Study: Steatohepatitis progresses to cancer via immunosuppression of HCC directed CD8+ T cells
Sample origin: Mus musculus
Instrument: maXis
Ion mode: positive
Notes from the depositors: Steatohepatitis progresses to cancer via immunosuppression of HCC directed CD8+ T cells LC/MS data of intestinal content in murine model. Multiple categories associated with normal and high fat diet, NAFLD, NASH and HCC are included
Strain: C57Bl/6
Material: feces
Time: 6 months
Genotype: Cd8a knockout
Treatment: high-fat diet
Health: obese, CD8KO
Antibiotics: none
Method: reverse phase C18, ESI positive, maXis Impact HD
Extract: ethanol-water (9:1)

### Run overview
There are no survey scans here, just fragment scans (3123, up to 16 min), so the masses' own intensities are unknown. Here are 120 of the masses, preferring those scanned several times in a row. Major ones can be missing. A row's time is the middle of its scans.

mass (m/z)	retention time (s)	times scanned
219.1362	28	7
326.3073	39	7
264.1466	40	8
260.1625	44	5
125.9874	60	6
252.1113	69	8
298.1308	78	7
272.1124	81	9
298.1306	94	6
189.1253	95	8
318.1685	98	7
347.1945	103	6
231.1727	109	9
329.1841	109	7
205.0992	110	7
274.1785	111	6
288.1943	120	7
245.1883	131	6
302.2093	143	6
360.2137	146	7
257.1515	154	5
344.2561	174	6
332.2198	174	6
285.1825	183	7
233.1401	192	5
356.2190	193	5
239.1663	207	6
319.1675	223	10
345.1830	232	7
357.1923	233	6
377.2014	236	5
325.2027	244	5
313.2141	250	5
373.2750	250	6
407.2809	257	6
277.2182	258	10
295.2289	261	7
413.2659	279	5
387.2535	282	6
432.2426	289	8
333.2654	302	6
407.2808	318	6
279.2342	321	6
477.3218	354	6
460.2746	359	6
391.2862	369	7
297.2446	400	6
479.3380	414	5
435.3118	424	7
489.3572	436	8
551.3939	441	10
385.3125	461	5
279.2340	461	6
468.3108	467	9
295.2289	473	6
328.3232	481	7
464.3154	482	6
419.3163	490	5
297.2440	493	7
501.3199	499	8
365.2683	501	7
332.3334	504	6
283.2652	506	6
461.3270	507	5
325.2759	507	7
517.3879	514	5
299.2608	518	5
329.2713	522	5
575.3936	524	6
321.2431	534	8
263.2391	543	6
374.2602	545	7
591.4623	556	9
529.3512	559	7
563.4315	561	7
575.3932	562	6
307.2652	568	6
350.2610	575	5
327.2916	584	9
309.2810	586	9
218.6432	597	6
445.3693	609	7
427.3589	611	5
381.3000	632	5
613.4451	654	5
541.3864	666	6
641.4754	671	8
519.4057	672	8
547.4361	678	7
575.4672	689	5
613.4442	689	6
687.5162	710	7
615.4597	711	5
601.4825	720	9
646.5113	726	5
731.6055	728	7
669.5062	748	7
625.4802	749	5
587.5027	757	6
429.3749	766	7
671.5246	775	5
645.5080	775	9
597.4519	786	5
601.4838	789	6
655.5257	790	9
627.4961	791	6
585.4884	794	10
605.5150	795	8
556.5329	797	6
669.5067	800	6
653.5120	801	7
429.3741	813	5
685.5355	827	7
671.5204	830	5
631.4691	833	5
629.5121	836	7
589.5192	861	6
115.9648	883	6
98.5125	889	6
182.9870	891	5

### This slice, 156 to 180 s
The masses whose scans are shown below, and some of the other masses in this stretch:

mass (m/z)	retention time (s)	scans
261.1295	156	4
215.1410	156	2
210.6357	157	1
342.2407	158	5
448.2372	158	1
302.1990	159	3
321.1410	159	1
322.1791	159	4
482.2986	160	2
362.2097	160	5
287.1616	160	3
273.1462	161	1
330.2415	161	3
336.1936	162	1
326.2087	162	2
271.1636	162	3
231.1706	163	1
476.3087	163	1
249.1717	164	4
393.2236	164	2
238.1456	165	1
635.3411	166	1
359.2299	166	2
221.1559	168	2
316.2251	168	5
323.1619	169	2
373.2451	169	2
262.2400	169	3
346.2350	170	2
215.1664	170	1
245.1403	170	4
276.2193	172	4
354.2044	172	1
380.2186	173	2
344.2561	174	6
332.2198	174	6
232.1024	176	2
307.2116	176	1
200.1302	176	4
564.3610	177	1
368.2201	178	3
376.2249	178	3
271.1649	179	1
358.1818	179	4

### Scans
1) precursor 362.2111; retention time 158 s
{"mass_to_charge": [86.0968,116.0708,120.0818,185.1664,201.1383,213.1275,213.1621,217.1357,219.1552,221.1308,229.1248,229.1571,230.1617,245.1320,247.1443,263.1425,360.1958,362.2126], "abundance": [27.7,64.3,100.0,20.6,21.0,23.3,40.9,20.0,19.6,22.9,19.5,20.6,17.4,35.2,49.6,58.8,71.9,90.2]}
C19H28N3O4+; most likely C19H27N3O4 as [M+H]+. No structure assigned. This scan alone may not settle the call. Estimated probability 0.86.
Fragment ions:
- 86.0968: C5H12N+
- 116.0708: C5H10NO2+
- 120.0818: C8H10N+
- 185.1664: C10H21N2O+ (C9H7NO3 lost)
- 201.1383: C13H17N2+ (C6H11NO4 lost)
- 213.1275: C15H17O+ (C4H11N3O3 lost)
- 213.1621: C11H21N2O2+ (C8H7NO2 lost)
- 217.1357: C13H17N2O+ (C6H11NO3 lost)
- 221.1308: C12H17N2O2+ (C7H11NO2 lost)
- 229.1248: C15H17O2+ (C4H11N3O2 lost)
- 229.1571: C11H21N2O3+ (C8H7NO lost)
- 245.1320: C14H17N2O2+ (C5H11NO2 lost)
- 247.1443: C14H19N2O2+ (C5H9NO2 lost)
- 362.2126: precursor

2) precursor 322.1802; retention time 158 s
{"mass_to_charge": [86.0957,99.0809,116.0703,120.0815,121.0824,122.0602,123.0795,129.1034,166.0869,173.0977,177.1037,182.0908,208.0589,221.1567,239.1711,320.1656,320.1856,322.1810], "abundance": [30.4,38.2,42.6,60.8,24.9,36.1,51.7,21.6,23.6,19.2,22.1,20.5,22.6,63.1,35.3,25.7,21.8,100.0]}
C16H24N3O4+; most likely C16H23N3O4 as [M+H]+. No structure assigned. This scan alone may not settle the call. Estimated probability 0.72.
Fragment ions:
- 86.0957: C5H12N+
- 99.0809: C6H11O+
- 116.0703: C5H10NO2+
- 120.0815: C8H10N+
- 122.0602: C7H8NO+
- 129.1034: C6H13N2O+ (C10H11NO3 lost)
- 166.0869: C9H12NO2+ (C7H12N2O2 lost)
- 173.0977: C12H13O+ (C4H11N3O3 lost)
- 177.1037: C10H13N2O+ (C6H11NO3 lost)
- 221.1567: C14H21O2+ (C2H3N3O2 lost)
- 322.1810: precursor

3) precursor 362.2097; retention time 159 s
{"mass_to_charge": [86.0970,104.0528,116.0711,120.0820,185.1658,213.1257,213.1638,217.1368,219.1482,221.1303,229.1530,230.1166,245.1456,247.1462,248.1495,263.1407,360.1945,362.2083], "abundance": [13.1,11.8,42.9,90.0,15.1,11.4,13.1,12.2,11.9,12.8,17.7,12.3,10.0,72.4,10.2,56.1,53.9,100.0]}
[M+H]+ of C19H27N3O4; a weak lead is Val-Phe-Pro, CC(C)C(N)C(=O)NC(Cc1ccccc1)C(=O)N1CCCC1C(=O)O or something close to it. Estimated probability 0.51. Likely class: Carboxylic acids and derivatives.
Fragment ions:
- 86.0970: C5H12N+
- 116.0711: C5H10NO2+
- 120.0820: C8H10N+
- 185.1658: C10H21N2O+ (C9H7NO3 lost)
- 213.1257: C10H17N2O3+ (C9H11NO lost)
- 213.1638: C16H21+ (C3H7N3O4 lost)
- 217.1368: C13H17N2O+ (C6H11NO3 lost)
- 221.1303: C12H17N2O2+ (C7H11NO2 lost)
- 247.1462: C14H19N2O2+ (C5H9NO2 lost)
- 263.1407: C14H19N2O3+ (C5H9NO lost)
- 362.2083: precursor

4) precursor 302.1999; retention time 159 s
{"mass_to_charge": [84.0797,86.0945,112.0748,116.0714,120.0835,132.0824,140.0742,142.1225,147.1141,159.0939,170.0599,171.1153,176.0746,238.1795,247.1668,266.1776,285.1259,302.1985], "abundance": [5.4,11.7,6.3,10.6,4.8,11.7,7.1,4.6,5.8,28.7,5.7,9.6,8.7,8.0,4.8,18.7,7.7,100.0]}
Mass differences fit 2 H2O to 266.1776. Small ions: 116.0714 C5H10NO2+, 84.0797 C5H10N+. Possible markers: 84.0797 (lysine or pipecolate immonium).

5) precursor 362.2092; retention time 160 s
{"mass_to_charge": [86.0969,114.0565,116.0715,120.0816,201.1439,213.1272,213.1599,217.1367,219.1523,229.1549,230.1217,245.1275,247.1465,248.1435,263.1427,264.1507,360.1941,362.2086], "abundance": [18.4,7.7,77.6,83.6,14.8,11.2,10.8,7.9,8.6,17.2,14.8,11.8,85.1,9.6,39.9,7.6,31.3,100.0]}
[M+H]+ of C19H27N3O4; a weak lead is Val-Phe-Pro, CC(C)C(N)C(=O)NC(Cc1ccccc1)C(=O)N1CCCC1C(=O)O or something close to it. Estimated probability 0.51. Likely class: Carboxylic acids and derivatives.
Fragment ions:
- 86.0969: C5H12N+
- 114.0565: C5H8NO2+
- 116.0715: C5H10NO2+
- 120.0816: C8H10N+
- 213.1599: C11H21N2O2+ (C8H7NO2 lost)
- 217.1367: C13H17N2O+ (C6H11NO3 lost)
- 219.1523: C13H19N2O+ (C6H9NO3 lost)
- 229.1549: C11H21N2O3+ (C8H7NO lost)
- 245.1275: C14H17N2O2+ (C5H11NO2 lost)
- 247.1465: C14H19N2O2+ (C5H9NO2 lost)
- 248.1435: C18H18N+
- 264.1507: C17H18N3+
- 362.2086: precursor

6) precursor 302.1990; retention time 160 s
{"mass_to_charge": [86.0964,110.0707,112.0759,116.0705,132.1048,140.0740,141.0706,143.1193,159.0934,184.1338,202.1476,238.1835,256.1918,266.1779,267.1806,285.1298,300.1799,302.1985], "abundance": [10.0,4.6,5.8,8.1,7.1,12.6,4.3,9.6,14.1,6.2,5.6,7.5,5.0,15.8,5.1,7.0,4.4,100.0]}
Mass differences fit 2 H2O to 266.1779, CH2O2 to 256.1918, CH2O2 + H2O to 238.1835. Small ions: 116.0705 C5H10NO2+, 86.0964 C5H12N+. Possible markers: 86.0964 (leucine or isoleucine immonium).

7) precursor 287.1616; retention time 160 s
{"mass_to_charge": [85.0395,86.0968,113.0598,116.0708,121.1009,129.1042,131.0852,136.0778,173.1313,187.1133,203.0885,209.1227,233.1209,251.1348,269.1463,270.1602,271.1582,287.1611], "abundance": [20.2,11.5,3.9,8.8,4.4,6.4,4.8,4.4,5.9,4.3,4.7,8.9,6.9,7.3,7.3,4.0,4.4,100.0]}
Small ions: 129.1042 C6H13N2O+, 116.0708 C5H10NO2+, 86.0968 C5H12N+, 85.0395 C3H5N2O+. Possible markers: 86.0968 (leucine or isoleucine immonium).

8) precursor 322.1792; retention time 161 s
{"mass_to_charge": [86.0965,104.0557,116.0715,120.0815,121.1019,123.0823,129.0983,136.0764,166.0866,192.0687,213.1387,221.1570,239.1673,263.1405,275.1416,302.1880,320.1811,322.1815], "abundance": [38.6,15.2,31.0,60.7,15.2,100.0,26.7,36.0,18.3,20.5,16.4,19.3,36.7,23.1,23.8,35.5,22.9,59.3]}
Small ions: 123.0823 C8H11O+, 121.1019 C9H13+, 120.0815 C8H10N+, 116.0715 C5H10NO2+, 86.0965 C5H12N+. Possible markers: 120.0815 (phenylalanine immonium), 86.0965 (leucine or isoleucine immonium).

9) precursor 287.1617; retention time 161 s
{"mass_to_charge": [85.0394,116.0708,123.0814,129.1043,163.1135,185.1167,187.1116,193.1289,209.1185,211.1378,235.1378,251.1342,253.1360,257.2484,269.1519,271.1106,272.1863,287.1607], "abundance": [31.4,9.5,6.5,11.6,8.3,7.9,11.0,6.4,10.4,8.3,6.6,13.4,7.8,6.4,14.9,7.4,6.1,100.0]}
Mass differences fit H2O to 269.1519. Small ions: 129.1043 C6H13N2O+, 116.0708 C5H10NO2+, 85.0394 C3H5N2O+.

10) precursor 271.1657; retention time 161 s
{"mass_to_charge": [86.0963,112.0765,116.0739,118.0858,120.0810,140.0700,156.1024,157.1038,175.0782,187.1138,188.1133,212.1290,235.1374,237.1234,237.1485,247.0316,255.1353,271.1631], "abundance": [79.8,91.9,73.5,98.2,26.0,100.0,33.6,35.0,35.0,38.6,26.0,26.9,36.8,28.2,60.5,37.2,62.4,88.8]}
Tentative formulas, best first: C13H23N2O4+, score 0.76. The first would be C13H22N2O4 as [M+H]+. Under C13H23N2O4+: assigned ions: 255.1353 C12H19N2O4+, 237.1234 C12H17N2O3+, 212.1290 C11H18NO3+, 156.1024 C8H14NO2+, 140.0700 C7H10NO2+, 120.0810 C8H10N+, 118.0858 C5H12NO2+, 112.0765 C6H10NO+, 86.0963 C5H12N+.

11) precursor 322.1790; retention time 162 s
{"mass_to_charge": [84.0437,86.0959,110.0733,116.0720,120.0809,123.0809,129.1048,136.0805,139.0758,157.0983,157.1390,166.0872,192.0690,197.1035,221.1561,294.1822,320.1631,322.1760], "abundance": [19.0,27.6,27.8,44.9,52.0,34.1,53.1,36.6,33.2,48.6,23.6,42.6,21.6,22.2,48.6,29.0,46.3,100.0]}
Tentative composition C16H24N3O4+. This scan alone may not settle the call. Estimated probability 0.59.
Fragment ions:
- 84.0437: C4H6NO+
- 86.0959: C5H12N+
- 116.0720: C5H10NO2+
- 120.0809: C8H10N+
- 123.0809: C8H11O+ (C8H13N3O3 lost)
- 139.0758: C8H11O2+ (C8H13N3O2 lost)
- 157.0983: C7H13N2O2+ (C9H11NO2 lost)
- 166.0872: C9H12NO2+ (C7H12N2O2 lost)
- 221.1561: C14H21O2+ (C2H3N3O2 lost)
- 294.1822: C15H24N3O3+ (CO lost)
- 322.1760: precursor

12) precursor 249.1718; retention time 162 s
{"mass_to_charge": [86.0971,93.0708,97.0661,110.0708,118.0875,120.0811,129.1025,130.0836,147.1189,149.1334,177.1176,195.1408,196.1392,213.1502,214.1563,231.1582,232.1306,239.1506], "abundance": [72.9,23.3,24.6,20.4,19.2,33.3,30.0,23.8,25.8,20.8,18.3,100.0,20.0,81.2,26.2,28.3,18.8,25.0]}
Mass differences fit 2 H2O to 213.1502, 3 H2O to 195.1408. Small ions: 86.0971 C5H12N+. Possible markers: 86.0971 (leucine or isoleucine immonium).

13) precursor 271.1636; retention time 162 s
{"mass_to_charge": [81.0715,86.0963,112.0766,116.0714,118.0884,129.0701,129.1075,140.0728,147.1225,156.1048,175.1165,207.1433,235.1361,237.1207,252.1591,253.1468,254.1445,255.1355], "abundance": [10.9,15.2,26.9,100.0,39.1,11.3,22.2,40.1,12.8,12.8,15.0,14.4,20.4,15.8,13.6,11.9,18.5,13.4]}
Small ions: 118.0884 C5H12NO2+, 116.0714 C5H10NO2+, 86.0963 C5H12N+. Possible markers: 86.0963 (leucine or isoleucine immonium).

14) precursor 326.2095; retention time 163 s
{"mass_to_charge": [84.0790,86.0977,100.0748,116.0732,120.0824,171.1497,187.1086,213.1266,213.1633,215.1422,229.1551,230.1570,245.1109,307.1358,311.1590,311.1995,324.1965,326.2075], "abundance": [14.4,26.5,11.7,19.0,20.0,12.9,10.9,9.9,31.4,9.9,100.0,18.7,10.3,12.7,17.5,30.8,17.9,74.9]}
C16H28N3O4+; most likely C16H27N3O4 as [M+H]+. No structure assigned. This scan alone may not settle the call. Estimated probability 0.84.
Ranked candidates for C16H27N3O4 [M+H]+:
- Pro-Pro-Ile, CCC(C)C(NC(=O)C1CCCN1C(=O)C1CCCN1)C(=O)O 0.07
- Pro-Ile-Pro, CCC(C)C(NC(=O)C1CCCN1)C(=O)N1CCCC1C(=O)O 0.03
- something else 0.90
Fragment ions:
- 86.0977: C5H12N+
- 100.0748: C5H10NO+
- 120.0824: C8H10N+
- 171.1497: C9H19N2O+ (C7H9NO3 lost)
- 187.1086: C8H15N2O3+ (C8H13NO lost)
- 229.1551: C11H21N2O3+ (C5H7NO lost)
- 326.2075: precursor

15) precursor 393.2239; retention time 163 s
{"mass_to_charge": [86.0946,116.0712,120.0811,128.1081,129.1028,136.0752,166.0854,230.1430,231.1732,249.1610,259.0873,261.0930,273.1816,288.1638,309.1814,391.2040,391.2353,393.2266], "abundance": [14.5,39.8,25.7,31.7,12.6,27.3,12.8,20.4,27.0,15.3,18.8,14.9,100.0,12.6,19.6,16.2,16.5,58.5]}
Mass differences fit C6H10O5 to 231.1732. Small ions: 116.0712 C5H10NO2+.

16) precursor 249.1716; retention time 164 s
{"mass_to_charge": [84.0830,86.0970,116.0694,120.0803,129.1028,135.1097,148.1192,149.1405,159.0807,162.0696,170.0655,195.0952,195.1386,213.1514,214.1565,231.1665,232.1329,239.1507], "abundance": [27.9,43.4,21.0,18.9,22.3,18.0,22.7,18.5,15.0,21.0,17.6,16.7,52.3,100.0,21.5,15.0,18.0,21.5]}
Mass differences fit 2 H2O to 213.1514, 3 H2O to 195.1386. Small ions: 149.1405 C5H17N4O+, 86.0970 C5H12N+. Possible markers: 86.0970 (leucine or isoleucine immonium).

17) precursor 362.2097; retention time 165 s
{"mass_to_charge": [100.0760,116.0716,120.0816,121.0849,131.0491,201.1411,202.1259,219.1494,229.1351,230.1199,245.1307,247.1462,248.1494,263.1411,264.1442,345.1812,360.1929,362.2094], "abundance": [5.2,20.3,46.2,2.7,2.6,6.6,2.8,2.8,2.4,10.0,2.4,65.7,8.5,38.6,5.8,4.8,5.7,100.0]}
[M+H]+ of C19H27N3O4; a weak lead is Val-Phe-Pro, CC(C)C(N)C(=O)NC(Cc1ccccc1)C(=O)N1CCCC1C(=O)O or something close to it. Estimated probability 0.52. Likely class: Carboxylic acids and derivatives.
Fragment ions:
- 100.0760: C5H10NO+
- 116.0716: C5H10NO2+
- 120.0816: C8H10N+
- 201.1411: C13H17N2+ (C6H11NO4 lost)
- 219.1494: C13H19N2O+ (C6H9NO3 lost)
- 230.1199: C14H16NO2+ (C5H12N2O2 lost)
- 247.1462: C14H19N2O2+ (C5H9NO2 lost)
- 263.1411: C14H19N2O3+ (C5H9NO lost)
- 345.1812: C19H25N2O4+ (NH3 lost)
- 362.2094: precursor

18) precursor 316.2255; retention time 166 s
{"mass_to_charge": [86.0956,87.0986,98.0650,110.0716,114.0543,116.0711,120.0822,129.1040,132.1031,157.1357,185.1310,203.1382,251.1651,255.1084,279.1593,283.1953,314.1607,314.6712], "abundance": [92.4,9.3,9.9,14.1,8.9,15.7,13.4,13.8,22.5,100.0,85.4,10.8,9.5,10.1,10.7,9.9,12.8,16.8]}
Tentative composition C15H30N3O4+. This scan alone may not settle the call. Estimated probability 0.60.
Ranked candidates for C15H29N3O4 [M+H]+:
- Leu-Ala-Leu, CC(C)CC(N)C(=O)NC(C)C(=O)NC(CC(C)C)C(=O)O 0.09
- Ala-Ile-Ile, CCC(C)C(NC(=O)C(NC(=O)C(C)N)C(C)CC)C(=O)O 0.04
- Ala-Leu-Leu, CC(C)CC(NC(=O)C(CC(C)C)NC(=O)C(C)N)C(=O)O 0.04
- Ile-Ala-Ile, CCC(C)C(N)C(=O)NC(C)C(=O)NC(C(=O)O)C(C)CC 0.03
- Ala-Ile-Leu, CCC(C)C(NC(=O)C(C)N)C(=O)NC(CC(C)C)C(=O)O 0.03
- something else 0.77
Fragment ions:
- 86.0956: C5H12N+
- 110.0716: C5H8N3+
- 114.0543: C5H8NO2+
- 116.0711: C5H10NO2+
- 120.0822: C8H10N+
- 129.1040: C6H13N2O+ (C9H17NO3 lost)
- 132.1031: C6H14NO2+ (C9H16N2O2 lost)
- 157.1357: C8H17N2O+ (C7H13NO3 lost)
- 185.1310: C9H17N2O2+ (C6H13NO2 lost)
- 203.1382: C9H19N2O3+ (C6H11NO lost)

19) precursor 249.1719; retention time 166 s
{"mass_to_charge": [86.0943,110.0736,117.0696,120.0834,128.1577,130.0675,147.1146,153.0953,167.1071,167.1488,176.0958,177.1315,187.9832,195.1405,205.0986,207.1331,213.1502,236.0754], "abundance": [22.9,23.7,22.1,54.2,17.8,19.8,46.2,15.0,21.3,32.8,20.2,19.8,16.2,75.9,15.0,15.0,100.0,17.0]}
Tentative composition C12H25O5+. This scan alone may not settle the call. Much of the strong signal is not assigned to this ion.

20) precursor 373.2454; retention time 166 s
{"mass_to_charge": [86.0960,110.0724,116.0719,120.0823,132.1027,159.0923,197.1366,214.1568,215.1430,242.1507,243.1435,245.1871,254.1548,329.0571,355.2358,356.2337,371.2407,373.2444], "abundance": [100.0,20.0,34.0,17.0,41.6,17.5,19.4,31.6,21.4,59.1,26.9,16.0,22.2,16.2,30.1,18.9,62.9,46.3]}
C17H33N4O5+; most likely C17H32N4O5 as [M+H]+. No structure assigned. Estimated probability 0.89. Likely class: Polypeptides. This scan alone may not settle the call.
Fragment ions:
- 86.0960: C5H12N+
- 110.0724: C5H8N3+
- 116.0719: C5H10NO2+
- 120.0823: C8H10N+
- 132.1027: C6H14NO2+
- 159.0923: C10H11N2+
- 214.1568: C10H20N3O2+ (C7H13NO3 lost)
- 215.1430: C15H19O+
- 242.1507: C11H20N3O3+ (C6H13NO2 lost)
- 245.1871: C12H25N2O3+ (C5H8N2O2 lost)
- 355.2358: C17H31N4O4+ (H2O lost)
- 373.2444: precursor

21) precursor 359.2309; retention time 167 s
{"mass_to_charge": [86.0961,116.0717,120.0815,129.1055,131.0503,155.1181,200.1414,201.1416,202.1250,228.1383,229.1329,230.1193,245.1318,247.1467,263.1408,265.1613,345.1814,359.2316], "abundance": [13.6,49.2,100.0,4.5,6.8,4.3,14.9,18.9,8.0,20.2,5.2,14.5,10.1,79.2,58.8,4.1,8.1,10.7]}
Tentative composition C16H31N4O5+. Estimated probability 0.59.
Fragment ions:
- 86.0961: C5H12N+
- 116.0717: C5H10NO2+
- 120.0815: C8H10N+
- 131.0503: C9H7O+
- 155.1181: C8H15N2O+
- 200.1414: C9H18N3O2+ (C7H13NO3 lost)
- 201.1416: C13H17N2+
- 202.1250: C13H16NO+
- 228.1383: C15H18NO+
- 230.1193: C14H16NO2+
- 245.1318: C14H17N2O2+
- 247.1467: C14H19N2O2+
- 263.1408: C14H19N2O3+
- 359.2316: precursor

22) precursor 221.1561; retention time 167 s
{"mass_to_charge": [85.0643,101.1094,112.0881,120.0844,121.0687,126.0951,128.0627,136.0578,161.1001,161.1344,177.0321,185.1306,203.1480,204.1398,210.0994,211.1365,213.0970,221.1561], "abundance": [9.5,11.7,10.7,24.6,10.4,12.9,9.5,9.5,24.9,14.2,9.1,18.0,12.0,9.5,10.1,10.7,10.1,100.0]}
The ion is C14H21O2+. This scan alone may not settle the call.

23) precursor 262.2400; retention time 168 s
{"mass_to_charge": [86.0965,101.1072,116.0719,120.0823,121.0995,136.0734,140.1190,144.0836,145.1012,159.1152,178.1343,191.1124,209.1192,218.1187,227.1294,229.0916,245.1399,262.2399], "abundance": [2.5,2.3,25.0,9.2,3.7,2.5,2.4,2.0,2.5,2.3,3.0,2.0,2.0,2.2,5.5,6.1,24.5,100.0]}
Small ions: 86.0965 C5H12N+.

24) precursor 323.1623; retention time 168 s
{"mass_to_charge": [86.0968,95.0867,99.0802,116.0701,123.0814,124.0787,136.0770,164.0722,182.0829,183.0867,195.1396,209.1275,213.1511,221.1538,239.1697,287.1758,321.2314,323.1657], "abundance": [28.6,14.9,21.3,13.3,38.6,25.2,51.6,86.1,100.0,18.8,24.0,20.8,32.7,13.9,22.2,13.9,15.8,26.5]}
Tentative composition C16H23N2O5+. This scan alone may not settle the call. Estimated probability 0.78.
Fragment ions:
- 86.0968: C5H12N+
- 95.0867: C7H11+
- 99.0802: C6H11O+
- 116.0701: C5H10NO2+
- 123.0814: C8H11O+
- 136.0770: C8H10NO+ (C8H13NO4 lost)
- 164.0722: C9H10NO2+ (C7H13NO3 lost)
- 182.0829: C9H12NO3+ (C7H11NO2 lost)
- 195.1396: C12H19O2+ (C4H4N2O3 lost)
- 213.1511: C12H21O3+ (C4H2N2O2 lost)
- 221.1538: C14H21O2+ (C2H2N2O3 lost)
- 323.1657: precursor

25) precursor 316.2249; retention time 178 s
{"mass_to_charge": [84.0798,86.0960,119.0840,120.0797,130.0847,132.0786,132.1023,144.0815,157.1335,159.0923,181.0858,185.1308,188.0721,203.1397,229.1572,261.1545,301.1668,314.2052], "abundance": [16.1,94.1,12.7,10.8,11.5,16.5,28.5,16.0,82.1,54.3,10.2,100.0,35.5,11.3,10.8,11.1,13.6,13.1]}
C15H30N3O4+; most likely C15H29N3O4 as [M+H]+. No structure assigned. Estimated probability 0.86.
Fragment ions:
- 84.0798: C5H10N+
- 86.0960: C5H12N+
- 132.1023: C6H14NO2+ (C9H16N2O2 lost)
- 144.0815: C10H10N+
- 157.1335: C8H17N2O+ (C7H13NO3 lost)
- 159.0923: C10H11N2+
- 185.1308: C9H17N2O2+ (C6H13NO2 lost)
- 203.1397: C9H19N2O3+ (C6H11NO lost)
- 229.1572: C11H21N2O3+ (C4H9NO lost)

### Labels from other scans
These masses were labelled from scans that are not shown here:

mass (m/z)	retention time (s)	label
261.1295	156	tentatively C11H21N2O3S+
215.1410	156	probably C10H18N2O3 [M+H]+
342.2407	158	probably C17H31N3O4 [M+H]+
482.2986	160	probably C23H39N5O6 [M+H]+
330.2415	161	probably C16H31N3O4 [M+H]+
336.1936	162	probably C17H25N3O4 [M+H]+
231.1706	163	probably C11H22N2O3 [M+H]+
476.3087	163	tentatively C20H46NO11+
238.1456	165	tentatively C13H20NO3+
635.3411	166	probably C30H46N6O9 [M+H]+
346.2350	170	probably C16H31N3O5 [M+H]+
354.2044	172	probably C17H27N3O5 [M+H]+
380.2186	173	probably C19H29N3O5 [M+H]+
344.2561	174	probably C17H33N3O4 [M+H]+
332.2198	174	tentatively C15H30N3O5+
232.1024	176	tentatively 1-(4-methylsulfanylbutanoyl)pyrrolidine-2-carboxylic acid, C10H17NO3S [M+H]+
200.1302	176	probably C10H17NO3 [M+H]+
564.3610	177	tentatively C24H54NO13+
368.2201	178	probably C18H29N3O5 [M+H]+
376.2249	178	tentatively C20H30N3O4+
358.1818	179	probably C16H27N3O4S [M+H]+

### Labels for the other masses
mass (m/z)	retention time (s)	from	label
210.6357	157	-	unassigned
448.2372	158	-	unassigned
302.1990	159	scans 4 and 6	unassigned
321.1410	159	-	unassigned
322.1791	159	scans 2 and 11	probably C16H23N3O4 [M+H]+
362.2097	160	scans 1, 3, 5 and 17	tentatively Val-Phe-Pro or an isomer, C19H27N3O4 [M+H]+
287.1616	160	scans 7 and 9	unassigned
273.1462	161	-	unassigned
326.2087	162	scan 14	probably C16H27N3O4 [M+H]+
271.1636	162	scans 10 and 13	unassigned
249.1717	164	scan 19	tentatively C12H25O5+ (the spectrum may be mixed)
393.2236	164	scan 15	unassigned
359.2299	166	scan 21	tentatively C16H31N4O5+
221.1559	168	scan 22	probably C14H21O2+
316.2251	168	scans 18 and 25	probably C15H29N3O4 [M+H]+
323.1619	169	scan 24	tentatively C16H23N2O5+
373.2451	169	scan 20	probably C17H32N4O5 [M+H]+
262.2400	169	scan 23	unassigned
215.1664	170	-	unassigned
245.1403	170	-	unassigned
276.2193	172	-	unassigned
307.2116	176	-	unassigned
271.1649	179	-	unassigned